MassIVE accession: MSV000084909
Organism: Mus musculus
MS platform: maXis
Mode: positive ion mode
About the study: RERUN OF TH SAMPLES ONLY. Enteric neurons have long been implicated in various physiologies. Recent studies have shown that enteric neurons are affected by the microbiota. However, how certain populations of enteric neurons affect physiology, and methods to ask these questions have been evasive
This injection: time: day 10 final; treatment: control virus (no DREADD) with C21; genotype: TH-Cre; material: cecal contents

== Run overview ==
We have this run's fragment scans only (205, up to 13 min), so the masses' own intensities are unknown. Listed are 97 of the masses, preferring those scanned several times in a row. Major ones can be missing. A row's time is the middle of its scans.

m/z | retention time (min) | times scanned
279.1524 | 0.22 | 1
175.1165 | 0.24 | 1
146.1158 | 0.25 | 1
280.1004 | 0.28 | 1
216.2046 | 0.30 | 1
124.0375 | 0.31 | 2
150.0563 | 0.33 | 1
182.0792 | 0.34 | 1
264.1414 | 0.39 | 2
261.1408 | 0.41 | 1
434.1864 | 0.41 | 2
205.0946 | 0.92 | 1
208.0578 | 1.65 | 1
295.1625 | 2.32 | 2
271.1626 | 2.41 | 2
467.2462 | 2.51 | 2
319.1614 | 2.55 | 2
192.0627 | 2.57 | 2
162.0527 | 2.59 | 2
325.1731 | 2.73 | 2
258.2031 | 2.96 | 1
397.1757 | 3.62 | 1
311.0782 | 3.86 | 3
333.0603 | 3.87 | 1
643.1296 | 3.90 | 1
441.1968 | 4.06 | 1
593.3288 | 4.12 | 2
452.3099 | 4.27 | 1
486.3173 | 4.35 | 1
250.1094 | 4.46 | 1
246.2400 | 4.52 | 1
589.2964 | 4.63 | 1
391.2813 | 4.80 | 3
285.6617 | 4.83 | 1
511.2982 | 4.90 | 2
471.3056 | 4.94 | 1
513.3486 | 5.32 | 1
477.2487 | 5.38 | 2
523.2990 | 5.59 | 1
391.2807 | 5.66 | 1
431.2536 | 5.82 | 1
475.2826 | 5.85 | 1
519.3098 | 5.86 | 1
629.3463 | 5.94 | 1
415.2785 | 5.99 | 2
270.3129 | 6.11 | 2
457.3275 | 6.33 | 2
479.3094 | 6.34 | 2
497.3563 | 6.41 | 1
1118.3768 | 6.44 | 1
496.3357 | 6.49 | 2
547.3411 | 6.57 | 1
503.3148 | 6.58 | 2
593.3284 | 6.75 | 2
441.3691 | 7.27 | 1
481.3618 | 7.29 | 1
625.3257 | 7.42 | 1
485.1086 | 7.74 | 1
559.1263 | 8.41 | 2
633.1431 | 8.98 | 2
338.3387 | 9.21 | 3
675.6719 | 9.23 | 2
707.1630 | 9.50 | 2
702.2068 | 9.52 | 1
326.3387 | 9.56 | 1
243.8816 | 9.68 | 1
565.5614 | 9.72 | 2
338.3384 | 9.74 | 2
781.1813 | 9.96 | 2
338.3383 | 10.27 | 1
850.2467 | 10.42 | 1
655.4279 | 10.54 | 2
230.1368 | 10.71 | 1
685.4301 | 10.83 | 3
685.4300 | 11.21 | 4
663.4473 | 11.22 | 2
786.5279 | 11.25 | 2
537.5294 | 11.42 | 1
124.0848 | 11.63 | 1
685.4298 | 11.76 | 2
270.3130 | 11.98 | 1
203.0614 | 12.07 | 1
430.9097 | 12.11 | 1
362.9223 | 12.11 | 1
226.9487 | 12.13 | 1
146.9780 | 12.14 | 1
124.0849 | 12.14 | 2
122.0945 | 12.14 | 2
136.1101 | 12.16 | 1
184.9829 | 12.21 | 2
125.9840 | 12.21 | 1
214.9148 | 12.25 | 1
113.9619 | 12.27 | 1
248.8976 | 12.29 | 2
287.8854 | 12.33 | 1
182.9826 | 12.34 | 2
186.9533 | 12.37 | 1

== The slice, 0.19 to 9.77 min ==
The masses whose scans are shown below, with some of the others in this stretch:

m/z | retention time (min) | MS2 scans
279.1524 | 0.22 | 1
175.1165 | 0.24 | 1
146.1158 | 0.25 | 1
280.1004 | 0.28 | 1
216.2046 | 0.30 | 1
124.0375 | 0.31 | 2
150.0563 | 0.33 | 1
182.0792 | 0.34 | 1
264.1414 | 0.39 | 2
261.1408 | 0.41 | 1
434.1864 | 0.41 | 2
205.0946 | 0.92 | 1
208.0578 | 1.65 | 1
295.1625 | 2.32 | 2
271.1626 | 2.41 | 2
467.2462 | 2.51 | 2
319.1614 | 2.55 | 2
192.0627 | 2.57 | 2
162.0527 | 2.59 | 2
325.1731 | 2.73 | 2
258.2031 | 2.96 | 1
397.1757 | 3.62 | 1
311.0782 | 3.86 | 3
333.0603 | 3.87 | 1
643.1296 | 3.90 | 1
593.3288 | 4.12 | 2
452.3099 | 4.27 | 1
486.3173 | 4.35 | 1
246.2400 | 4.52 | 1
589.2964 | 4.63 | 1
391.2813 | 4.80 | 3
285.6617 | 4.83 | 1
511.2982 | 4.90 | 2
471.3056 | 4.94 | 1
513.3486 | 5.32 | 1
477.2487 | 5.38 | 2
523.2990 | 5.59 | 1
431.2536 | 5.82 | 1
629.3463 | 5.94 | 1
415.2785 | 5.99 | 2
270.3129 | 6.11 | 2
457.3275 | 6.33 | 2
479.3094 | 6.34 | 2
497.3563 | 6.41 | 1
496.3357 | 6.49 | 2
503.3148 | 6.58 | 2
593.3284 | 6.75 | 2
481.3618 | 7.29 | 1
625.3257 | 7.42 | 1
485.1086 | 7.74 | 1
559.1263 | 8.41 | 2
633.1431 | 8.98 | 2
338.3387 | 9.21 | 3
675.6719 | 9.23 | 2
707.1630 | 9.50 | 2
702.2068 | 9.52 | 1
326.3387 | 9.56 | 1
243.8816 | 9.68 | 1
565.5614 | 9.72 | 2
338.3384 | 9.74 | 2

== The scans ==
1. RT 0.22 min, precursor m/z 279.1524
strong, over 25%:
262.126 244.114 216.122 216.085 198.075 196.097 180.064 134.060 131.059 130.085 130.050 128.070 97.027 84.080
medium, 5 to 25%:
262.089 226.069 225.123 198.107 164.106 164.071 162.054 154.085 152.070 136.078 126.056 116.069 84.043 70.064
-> Ion formula C11H23N2O6+; adduct and structure open.
Candidates for C11H22N2O6 [M+H]+, with the chance of each:
- NC(CCCCNCC(=O)C(O)C(O)CO)C(=O)O: 0.14
- other: 0.86
Peaks:
- 70.064 C4H8N+
- 84.043 C4H6NO+
- 84.080 C5H10N+
- 97.027 C5H5O2+
- 128.070 C6H10NO2+
- 130.050 C5H8NO3+
- 130.085 C6H12NO2+
- 131.059 C8H7N2+
- 134.060 C8H8NO+
- 152.070 C8H10NO2+
- 154.085 C8H12NO2+
- 162.054 C9H8NO2+
- 164.106 C10H14NO+
- 180.064 C9H10NO3+
- 198.075 C9H12NO4+
- 216.085 C9H14NO5+
- 216.122 C10H18NO4+
- 225.123 C11H17N2O3+
- 262.126 C11H20NO6+

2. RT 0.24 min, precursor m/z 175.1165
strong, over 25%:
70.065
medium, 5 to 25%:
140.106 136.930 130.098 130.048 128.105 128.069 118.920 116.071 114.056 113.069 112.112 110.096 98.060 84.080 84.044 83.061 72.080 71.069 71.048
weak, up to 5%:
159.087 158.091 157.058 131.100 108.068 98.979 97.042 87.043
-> Ion formula C6H15N4O2+; adduct and structure open. This scan alone may not settle the call.
Candidates, with the chance of each:
- Arginine, NC(N)=NCCCC(N)C(=O)O as [M+H]+: 0.36
- 2-amino-5-(iminomethylideneamino)pentanoic acid, N=C=NCCCC(N)C(=O)O as [M+NH4]+: 0.04
- other: 0.60
Peaks:
- 70.065 C4H8N+
- 72.080 C4H10N+
- 83.061 C4H7N2+
- 84.044 C4H6NO+
- 84.080 C5H10N+
- 98.060 C5H8NO+
- 158.091 C6H12N3O2+
- 159.087 C5H11N4O2+

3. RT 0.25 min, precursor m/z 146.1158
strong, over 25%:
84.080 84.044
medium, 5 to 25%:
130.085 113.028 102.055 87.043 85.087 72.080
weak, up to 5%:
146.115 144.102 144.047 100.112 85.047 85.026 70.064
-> Ion formula C7H16NO2+; adduct and structure open. Class: Carboxylic acids and derivatives.
Peaks:
- 72.080 C4H10N+
- 84.044 C4H6NO+
- 84.080 C5H10N+
- 87.043 C4H7O2+
- 102.055 C4H8NO2+
- 130.085 C6H12NO2+
- 146.115 precursor

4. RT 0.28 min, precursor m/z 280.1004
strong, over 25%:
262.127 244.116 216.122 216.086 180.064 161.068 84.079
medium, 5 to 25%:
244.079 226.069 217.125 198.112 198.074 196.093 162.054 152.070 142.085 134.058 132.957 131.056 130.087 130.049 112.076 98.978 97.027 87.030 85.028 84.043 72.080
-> Ion C10H18NO8+, likely [M+H]+ of C10H17NO8; structure open.

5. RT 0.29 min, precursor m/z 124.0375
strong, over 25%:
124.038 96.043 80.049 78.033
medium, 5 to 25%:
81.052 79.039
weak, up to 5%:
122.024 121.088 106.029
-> Putatively nicotinic acid (C6H5NO2, [M+H]+): O=C(O)c1cccnc1 The spectrum does not separate it from Isonicotinic acid (O=C(O)c1ccncc1). Belongs to Pyridines and derivatives.
Peaks:
- 78.033 C5H4N+
- 80.049 C5H6N+
- 96.043 C5H6NO+
- 106.029 C6H4NO+
- 124.038 precursor

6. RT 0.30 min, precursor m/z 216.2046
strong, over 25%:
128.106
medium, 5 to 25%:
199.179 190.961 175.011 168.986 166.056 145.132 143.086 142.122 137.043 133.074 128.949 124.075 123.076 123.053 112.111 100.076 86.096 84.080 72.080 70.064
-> Ion C11H26N3O+, likely [M+H]+ of C11H25N3O; structure open. Class: Carboximidic acids and derivatives.
Candidates for C11H25N3O [M+H]+, with the chance of each:
- CCCC(=O)NCCCNCCCCN (in silico): 0.11
- N-[3-(4-aminobutylamino)propyl]-2-methylpropanamide, CC(C)C(=O)NCCCNCCCCN (in silico): 0.04
- other: 0.85
Peaks:
- 72.080 C4H10N+
- 84.080 C5H10N+
- 86.096 C5H12N+
- 100.076 C5H10NO+
- 112.111 C7H14N+
- 128.106 C7H14NO+
- 142.122 C8H16NO+
- 145.132 C7H17N2O+
- 199.179 C11H23N2O+

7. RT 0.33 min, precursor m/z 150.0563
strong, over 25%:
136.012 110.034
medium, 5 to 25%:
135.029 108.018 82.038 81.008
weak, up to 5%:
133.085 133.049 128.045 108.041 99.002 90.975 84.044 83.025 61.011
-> Ion formula probably C5H12NO2S+. Some main peaks are unassigned, so the spectrum may be mixed.

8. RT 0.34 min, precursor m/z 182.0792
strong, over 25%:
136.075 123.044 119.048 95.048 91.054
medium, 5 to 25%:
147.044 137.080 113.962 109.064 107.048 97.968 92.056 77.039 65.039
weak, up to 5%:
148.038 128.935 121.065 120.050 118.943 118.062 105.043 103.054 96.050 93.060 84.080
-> Likely Tyrosine, NC(Cc1ccc(O)cc1)C(=O)O (C9H11NO3, [M+H]+). Class: Carboxylic acids and derivatives.
Candidates for C9H11NO3 [M+H]+, with the chance of each:
- Tyrosine, NC(Cc1ccc(O)cc1)C(=O)O: 0.88
- other: 0.12
Peaks:
- 65.039 C5H5+
- 77.039 C6H5+ phenyl
- 91.054 C7H7+ benzyl/tropylium
- 95.048 C6H7O+ from *c1ccc(O)cc1
- 107.048 C7H7O+ hydroxybenzyl
- 109.064 C7H9O+ from *Cc1ccc(O)cc1
- 119.048 C8H7O+
- 123.044 C7H7O2+
- 136.075 C8H10NO+ tyrosine immonium
- 147.044 C9H7O2+

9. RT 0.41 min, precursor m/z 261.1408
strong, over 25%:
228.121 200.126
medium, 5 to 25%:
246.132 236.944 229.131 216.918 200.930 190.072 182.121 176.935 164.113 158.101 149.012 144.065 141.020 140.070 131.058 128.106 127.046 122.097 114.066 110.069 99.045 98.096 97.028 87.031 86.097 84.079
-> By mass alone: 98.096 C6H12N+. Formula: undetermined. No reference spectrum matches.

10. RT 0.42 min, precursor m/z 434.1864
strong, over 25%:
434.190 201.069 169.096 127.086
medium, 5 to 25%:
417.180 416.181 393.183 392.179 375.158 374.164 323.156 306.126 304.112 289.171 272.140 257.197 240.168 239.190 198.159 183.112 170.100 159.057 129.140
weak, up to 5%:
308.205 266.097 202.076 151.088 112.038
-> Precursor loses C2H2O to 392.179. By mass alone: 127.086 C6H11N2O+. Candidate ion formulas, none certain: C25H28N3O2S+ 0.16. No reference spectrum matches.

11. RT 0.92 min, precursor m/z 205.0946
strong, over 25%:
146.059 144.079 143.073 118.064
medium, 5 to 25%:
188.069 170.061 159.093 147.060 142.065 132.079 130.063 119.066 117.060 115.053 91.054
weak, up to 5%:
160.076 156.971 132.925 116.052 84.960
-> Likely Tryptophan, NC(Cc1c[nH]c2ccccc12)C(=O)O (C11H12N2O2, [M+H]+). Class: Indoles and derivatives.
Candidates for C11H12N2O2 [M+H]+, with the chance of each:
- Tryptophan, NC(Cc1c[nH]c2ccccc12)C(=O)O: 0.72
- other: 0.28
Peaks:
- 91.054 C7H7+
- 115.053 C9H7+
- 118.064 C8H8N+ from *c1c[nH]c2ccccc12
- 132.079 C9H10N+ from *Cc1c[nH]c2ccccc12
- 142.065 C10H8N+
- 143.073 C10H9N+•
- 144.079 C10H10N+
- 146.059 C9H8NO+
- 188.069 C11H10NO2+

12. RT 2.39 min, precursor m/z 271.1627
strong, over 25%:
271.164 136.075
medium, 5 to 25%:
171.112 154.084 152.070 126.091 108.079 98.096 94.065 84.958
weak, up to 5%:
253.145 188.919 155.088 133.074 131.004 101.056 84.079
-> Ion C13H23N2O4+, likely [M+H]+ of C13H22N2O4; structure open. This scan alone may not settle the call.
Peaks:
- 94.065 C6H8N+
- 98.096 C6H12N+
- 108.079 C7H10N+
- 126.091 C7H12NO+
- 133.074 C8H9N2+
- 136.075 C8H10NO+
- 152.070 C8H10NO2+
- 171.112 C8H15N2O2+
- 271.164 precursor

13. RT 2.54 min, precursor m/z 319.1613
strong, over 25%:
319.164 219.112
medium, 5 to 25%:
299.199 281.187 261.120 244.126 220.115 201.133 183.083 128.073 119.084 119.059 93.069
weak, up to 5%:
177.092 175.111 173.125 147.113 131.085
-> Ion formula probably C17H23N2O4+. This scan alone may not settle the call.
Peaks:
- 93.069 C7H9+
- 119.059 C7H7N2+
- 119.084 C9H11+
- 131.085 C10H11+
- 175.111 C12H15O+
- 219.112 C12H15N2O2+
- 319.164 precursor

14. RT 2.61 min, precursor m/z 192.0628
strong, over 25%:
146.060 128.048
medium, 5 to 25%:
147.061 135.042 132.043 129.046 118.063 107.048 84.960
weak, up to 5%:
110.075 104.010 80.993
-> Likely (2-oxo-2,3-dihydro-1H-indol-3-yl)acetic acid, O=C(O)CC1C(O)=Nc2ccccc21 (C10H9NO3, [M+H]+). Class: Indoles and derivatives.
Candidates for C10H9NO3 [M+H]+, with the chance of each:
- (2-oxo-2,3-dihydro-1H-indol-3-yl)acetic acid, O=C(O)CC1C(O)=Nc2ccccc21: 0.87
- other: 0.13
Peaks:
- 107.048 C7H7O+
- 118.063 C8H8N+
- 128.048 C9H6N+
- 132.043 C8H6NO+ from *C1C(O)=Nc2ccccc21
- 135.042 C8H7O2+
- 146.060 C9H8NO+

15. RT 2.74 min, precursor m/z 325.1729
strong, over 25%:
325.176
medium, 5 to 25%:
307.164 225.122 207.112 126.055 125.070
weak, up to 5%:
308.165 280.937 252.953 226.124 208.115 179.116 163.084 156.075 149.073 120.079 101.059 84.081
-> Ion C16H25N2O5+, likely [M+H]+ of C16H24N2O5; structure open. This scan alone may not settle the call.
Peaks:
- 84.081 C5H10N+
- 101.059 C5H9O2+
- 125.070 C6H9N2O+
- 126.055 C6H8NO2+
- 179.116 C10H15N2O+
- 207.112 C11H15N2O2+
- 225.122 C11H17N2O3+
- 307.164 C16H23N2O4+
- 325.176 precursor

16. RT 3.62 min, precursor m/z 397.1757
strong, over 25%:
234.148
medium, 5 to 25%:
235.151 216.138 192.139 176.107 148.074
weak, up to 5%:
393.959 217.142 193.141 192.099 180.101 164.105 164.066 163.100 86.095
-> Ion formula probably C19H29N2O5S+. Class: Carboxylic acids and derivatives.
Peaks:
- 148.074 C9H10NO+
- 176.107 C11H14NO+
- 216.138 C14H18NO+
- 234.148 C14H20NO2+

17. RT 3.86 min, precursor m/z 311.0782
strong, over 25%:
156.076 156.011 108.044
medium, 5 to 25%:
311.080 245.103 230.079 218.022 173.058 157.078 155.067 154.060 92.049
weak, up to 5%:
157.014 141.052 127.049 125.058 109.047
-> Likely Sulfadimethoxine, COc1cc(NS(=O)(=O)c2ccc(N)cc2)nc(OC)n1 (C12H14N4O4S, [M+H]+). Class: Benzene and substituted derivatives.
Candidates for C12H14N4O4S [M+H]+, with the chance of each:
- Sulfadimethoxine, COc1cc(NS(=O)(=O)c2ccc(N)cc2)nc(OC)n1: 0.79
- sulphamoprine, COc1cc(OC)nc(NS(=O)(=O)c2ccc(N)cc2)n1: 0.09
- Sulfadoxine, COc1ncnc(NS(=O)(=O)c2ccc(N)cc2)c1OC: 0.05
- other: 0.07
Peaks:
- 92.049 C6H6N+ from *c1ccc(N)cc1
- 108.044 C6H6NO+
- 154.060 C6H8N3O2+ from *Nc1cc(OC)nc(OC)n1
- 156.011 C6H6NO2S+ from *S(=O)(=O)c1ccc(N)cc1
- 156.076 C6H10N3O2+ from *Nc1cc(OC)nc(OC)n1
- 218.022 C6H8N3O4S+ from *S(=O)(=O)Nc1cc(OC)nc(OC)n1
- 245.103 C12H13N4O2+
- 311.080 precursor

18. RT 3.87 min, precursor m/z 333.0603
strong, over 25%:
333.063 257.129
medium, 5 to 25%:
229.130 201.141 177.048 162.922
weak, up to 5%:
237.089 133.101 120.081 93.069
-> Elutes with scan 17, and together they fit one molecule, C12H14N4O4S, as [M+H]+ there and [M+Na]+ here. That would make the ion C12H14N4NaO4S+.

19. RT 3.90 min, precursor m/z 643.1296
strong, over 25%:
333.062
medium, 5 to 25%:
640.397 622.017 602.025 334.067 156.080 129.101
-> Elutes with scan 17, and together they fit one molecule, C12H14N4O4S, as [M+H]+ there and [2M+Na]+ here. That would make the ion C24H28N8NaO8S2+.
Peaks:
- 129.101 C6H13N2O+

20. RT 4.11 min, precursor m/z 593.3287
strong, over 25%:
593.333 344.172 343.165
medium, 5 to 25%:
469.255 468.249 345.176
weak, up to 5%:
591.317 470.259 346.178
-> Ion C33H45N4O6+, likely [M+H]+ of C33H44N4O6; structure open. Class: Tetrapyrroles and derivatives.
Candidates for C33H44N4O6 [M+H]+, with the chance of each:
- CCC1=C(C)C(Cc2[nH]c(C=C3N=C(CC4NC(=O)C(C)C4CC)C(C)=C3CCC(=O)O)c(CCC(=O)O)c2C)NC1=O (in silico): 0.16
- other: 0.84
Peaks:
- 343.165 C22H21N3O+•
- 344.172 C22H22N3O+
- 469.255 C28H37O6+
- 593.333 precursor

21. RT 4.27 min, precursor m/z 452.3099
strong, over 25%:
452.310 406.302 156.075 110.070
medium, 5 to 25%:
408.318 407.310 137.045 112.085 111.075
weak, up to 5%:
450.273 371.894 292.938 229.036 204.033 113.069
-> Ion C24H42N3O5+, likely [M+H]+ of C24H41N3O5; structure open. This scan alone may not settle the call.
Candidates for C24H41N3O5 [M+H]+, with the chance of each:
- O=C(O)CCCCCCCCCCCCCCCCC(=O)NC(Cc1cnc[nH]1)C(=O)O (in silico): 0.09
- O=C(CCCCCCCC1OC1CCCCCCCCO)NC(Cc1cnc[nH]1)C(=O)O (in silico): 0.05
- other: 0.86
Peaks:
- 156.075 C6H10N3O2+
- 406.302 C23H40N3O3+
- 407.310 C23H41N3O3+•
- 408.318 C23H42N3O3+
- 452.310 precursor

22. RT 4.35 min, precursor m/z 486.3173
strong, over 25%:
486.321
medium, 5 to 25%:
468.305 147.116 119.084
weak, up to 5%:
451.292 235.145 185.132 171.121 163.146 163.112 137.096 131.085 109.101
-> Ion formula probably C29H44NO5+.
Peaks:
- 109.101 C8H13+
- 119.084 C9H11+
- 131.085 C10H11+
- 137.096 C9H13O+
- 147.116 C11H15+
- 185.132 C14H17+
- 486.321 precursor

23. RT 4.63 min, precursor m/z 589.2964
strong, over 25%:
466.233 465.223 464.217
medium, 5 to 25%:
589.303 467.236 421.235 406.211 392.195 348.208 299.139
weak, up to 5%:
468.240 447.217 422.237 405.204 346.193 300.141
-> Ion C33H41N4O6+, likely [M+H]+ of C33H40N4O6; structure open. Class: Tetrapyrroles and derivatives.
Candidates for C33H40N4O6 [M+H]+, with the chance of each:
- CC=C1C(=CC2=NC(=Cc3[nH]c(CC4NC(=O)C(CC)=C4C)c(C)c3CCC(=O)O)C(CCC(=O)O)=C2C)NC(=O)C1C (in silico): 0.13
- other: 0.87
Peaks:
- 299.139 C20H17N3+•
- 392.195 C23H26N3O3+
- 406.211 C24H28N3O3+
- 465.223 C28H33O6+
- 589.303 precursor

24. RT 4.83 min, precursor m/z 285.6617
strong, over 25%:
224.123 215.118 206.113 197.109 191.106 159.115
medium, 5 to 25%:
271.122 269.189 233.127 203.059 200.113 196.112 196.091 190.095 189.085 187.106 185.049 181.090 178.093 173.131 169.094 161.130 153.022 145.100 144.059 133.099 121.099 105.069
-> Formula: undetermined. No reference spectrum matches.

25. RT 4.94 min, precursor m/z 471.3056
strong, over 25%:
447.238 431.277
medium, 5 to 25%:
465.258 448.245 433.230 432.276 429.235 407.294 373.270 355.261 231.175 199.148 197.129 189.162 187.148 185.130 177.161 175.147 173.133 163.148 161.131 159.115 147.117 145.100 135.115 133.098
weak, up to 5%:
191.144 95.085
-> Ion formula probably C29H43O5+. This scan alone may not settle the call.
Peaks:
- 95.085 C7H11+
- 135.115 C10H15+
- 145.100 C11H13+
- 147.117 C11H15+
- 159.115 C12H15+
- 161.131 C12H17+
- 163.148 C12H19+
- 175.147 C13H19+
- 189.162 C14H21+
- 199.148 C15H19+
- 355.261 C24H35O2+
- 373.270 C24H37O3+
- 407.294 C28H39O2+
- 431.277 C26H39O5+

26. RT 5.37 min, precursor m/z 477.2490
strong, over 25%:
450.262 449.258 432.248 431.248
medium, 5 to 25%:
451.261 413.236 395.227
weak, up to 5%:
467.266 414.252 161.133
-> Precursor loses CO to 449.258, CH2O2 + H2O to 413.236. Formula: undetermined. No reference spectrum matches.

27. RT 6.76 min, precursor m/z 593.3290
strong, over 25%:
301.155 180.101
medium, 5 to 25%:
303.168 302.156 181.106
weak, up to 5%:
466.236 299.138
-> Ion formula C33H45N4O6+; adduct and structure open. Class: Tetrapyrroles and derivatives.
Peaks:
- 180.101 C10H14NO2+
- 301.155 C20H19N3+•
- 303.168 C17H23N2O3+

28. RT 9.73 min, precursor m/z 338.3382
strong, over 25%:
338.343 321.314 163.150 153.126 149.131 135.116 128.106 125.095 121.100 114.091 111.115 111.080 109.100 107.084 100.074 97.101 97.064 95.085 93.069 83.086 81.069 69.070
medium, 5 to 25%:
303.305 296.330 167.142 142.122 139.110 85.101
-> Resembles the [M+H]+ spectrum of FA 18:1 amide (m/z 282.2791); the precursor differs by +C4H8. Formula C22H43NO, [M+H]+. Suggests C4H8 more (longer chain). The scaffold is a hypothesis.
Peaks:
- 69.070 C5H9+
- 81.069 C6H9+
- 83.086 C6H11+
- 85.101 C6H13+
- 93.069 C7H9+
- 95.085 C7H11+
- 97.064 C6H9O+
- 97.101 C7H13+
- 100.074 C5H10NO+
- 107.084 C8H11+
- 109.100 C8H13+
- 111.080 C7H11O+
- 114.091 C6H12NO+
- 121.100 C9H13+
- 125.095 C8H13O+
- 128.106 C7H14NO+
- 135.116 C10H15+
- 139.110 C9H15O+
- 142.122 C8H16NO+
- 149.131 C11H17+
- 153.126 C10H17O+
- 167.142 C11H19O+
- 296.330 C20H42N+
- 321.314 C22H41O+
- 338.343 precursor

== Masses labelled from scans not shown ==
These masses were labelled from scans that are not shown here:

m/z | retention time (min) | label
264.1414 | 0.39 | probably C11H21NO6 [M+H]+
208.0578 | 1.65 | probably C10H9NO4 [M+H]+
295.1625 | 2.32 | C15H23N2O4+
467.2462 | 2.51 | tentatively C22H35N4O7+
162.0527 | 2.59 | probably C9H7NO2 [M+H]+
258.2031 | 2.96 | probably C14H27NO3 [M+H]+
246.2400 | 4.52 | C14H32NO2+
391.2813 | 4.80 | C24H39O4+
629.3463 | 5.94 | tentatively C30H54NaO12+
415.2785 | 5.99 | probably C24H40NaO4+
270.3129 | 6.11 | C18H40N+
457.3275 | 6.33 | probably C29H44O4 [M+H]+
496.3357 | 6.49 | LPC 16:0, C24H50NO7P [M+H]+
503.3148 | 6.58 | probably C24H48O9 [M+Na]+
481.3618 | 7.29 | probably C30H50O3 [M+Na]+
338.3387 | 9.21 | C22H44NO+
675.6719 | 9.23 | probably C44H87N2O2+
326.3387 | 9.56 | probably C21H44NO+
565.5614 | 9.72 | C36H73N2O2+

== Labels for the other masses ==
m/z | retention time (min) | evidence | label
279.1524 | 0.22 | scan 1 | C11H23N2O6+
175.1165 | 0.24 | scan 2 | probably C6H15N4O2+
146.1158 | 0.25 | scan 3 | C7H16NO2+
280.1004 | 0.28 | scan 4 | probably C10H17NO8 [M+H]+
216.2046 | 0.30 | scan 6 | probably C11H25N3O [M+H]+
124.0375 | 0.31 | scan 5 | putatively nicotinic acid or an isomer, C6H5NO2 [M+H]+
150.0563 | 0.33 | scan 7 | tentatively C5H12NO2S+ (the spectrum may be mixed)
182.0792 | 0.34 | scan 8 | likely Tyrosine, C9H11NO3 [M+H]+
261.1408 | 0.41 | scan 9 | unknown
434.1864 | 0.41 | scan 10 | unknown
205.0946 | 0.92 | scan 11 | likely Tryptophan, C11H12N2O2 [M+H]+
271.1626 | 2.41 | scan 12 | probably C13H22N2O4 [M+H]+
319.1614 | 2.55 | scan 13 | tentatively C17H23N2O4+
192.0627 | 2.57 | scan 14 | likely (2-oxo-2,3-dihydro-1H-indol-3-yl)acetic acid, C10H9NO3 [M+H]+
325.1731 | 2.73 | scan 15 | probably C16H24N2O5 [M+H]+
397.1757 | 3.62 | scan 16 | tentatively C19H29N2O5S+
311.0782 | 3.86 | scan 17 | likely Sulfadimethoxine, C12H14N4O4S [M+H]+, often an added standard
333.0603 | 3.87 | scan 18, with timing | probably [M+Na]+ of the molecule that gives 311.0782 (likely Sulfadimethoxine), often an added standard
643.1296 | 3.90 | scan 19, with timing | probably [2M+Na]+ of the molecule that gives 311.0782 (likely Sulfadimethoxine), often an added standard
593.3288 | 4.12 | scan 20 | probably C33H44N4O6 [M+H]+
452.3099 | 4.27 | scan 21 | probably C24H41N3O5 [M+H]+
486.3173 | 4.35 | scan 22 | tentatively C29H44NO5+
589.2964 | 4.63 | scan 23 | probably C33H40N4O6 [M+H]+
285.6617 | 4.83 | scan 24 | unknown
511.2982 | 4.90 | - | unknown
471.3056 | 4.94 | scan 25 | tentatively C29H43O5+
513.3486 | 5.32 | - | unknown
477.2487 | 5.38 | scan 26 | unknown
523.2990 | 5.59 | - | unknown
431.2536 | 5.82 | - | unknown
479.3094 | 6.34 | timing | probably [M+Na]+ of the molecule that gives 457.3275 (C29H44O4)
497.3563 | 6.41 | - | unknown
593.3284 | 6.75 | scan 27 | C33H45N4O6+
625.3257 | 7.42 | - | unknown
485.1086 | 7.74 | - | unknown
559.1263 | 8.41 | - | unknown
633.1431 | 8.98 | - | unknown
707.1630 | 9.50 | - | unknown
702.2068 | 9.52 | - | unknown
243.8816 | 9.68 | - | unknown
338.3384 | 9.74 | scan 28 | probably C22H43NO [M+H]+

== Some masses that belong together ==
- At 3.86 min, 3 masses probably come from one molecule, likely Sulfadimethoxine (C12H14N4O4S), often an added standard: 311.0782 [M+H]+, 333.0603 [M+Na]+ and 643.1296 [2M+Na]+.
- At 6.33 min, 2 masses probably come from one molecule, C29H44O4: 457.3275 [M+H]+ and 479.3094 [M+Na]+.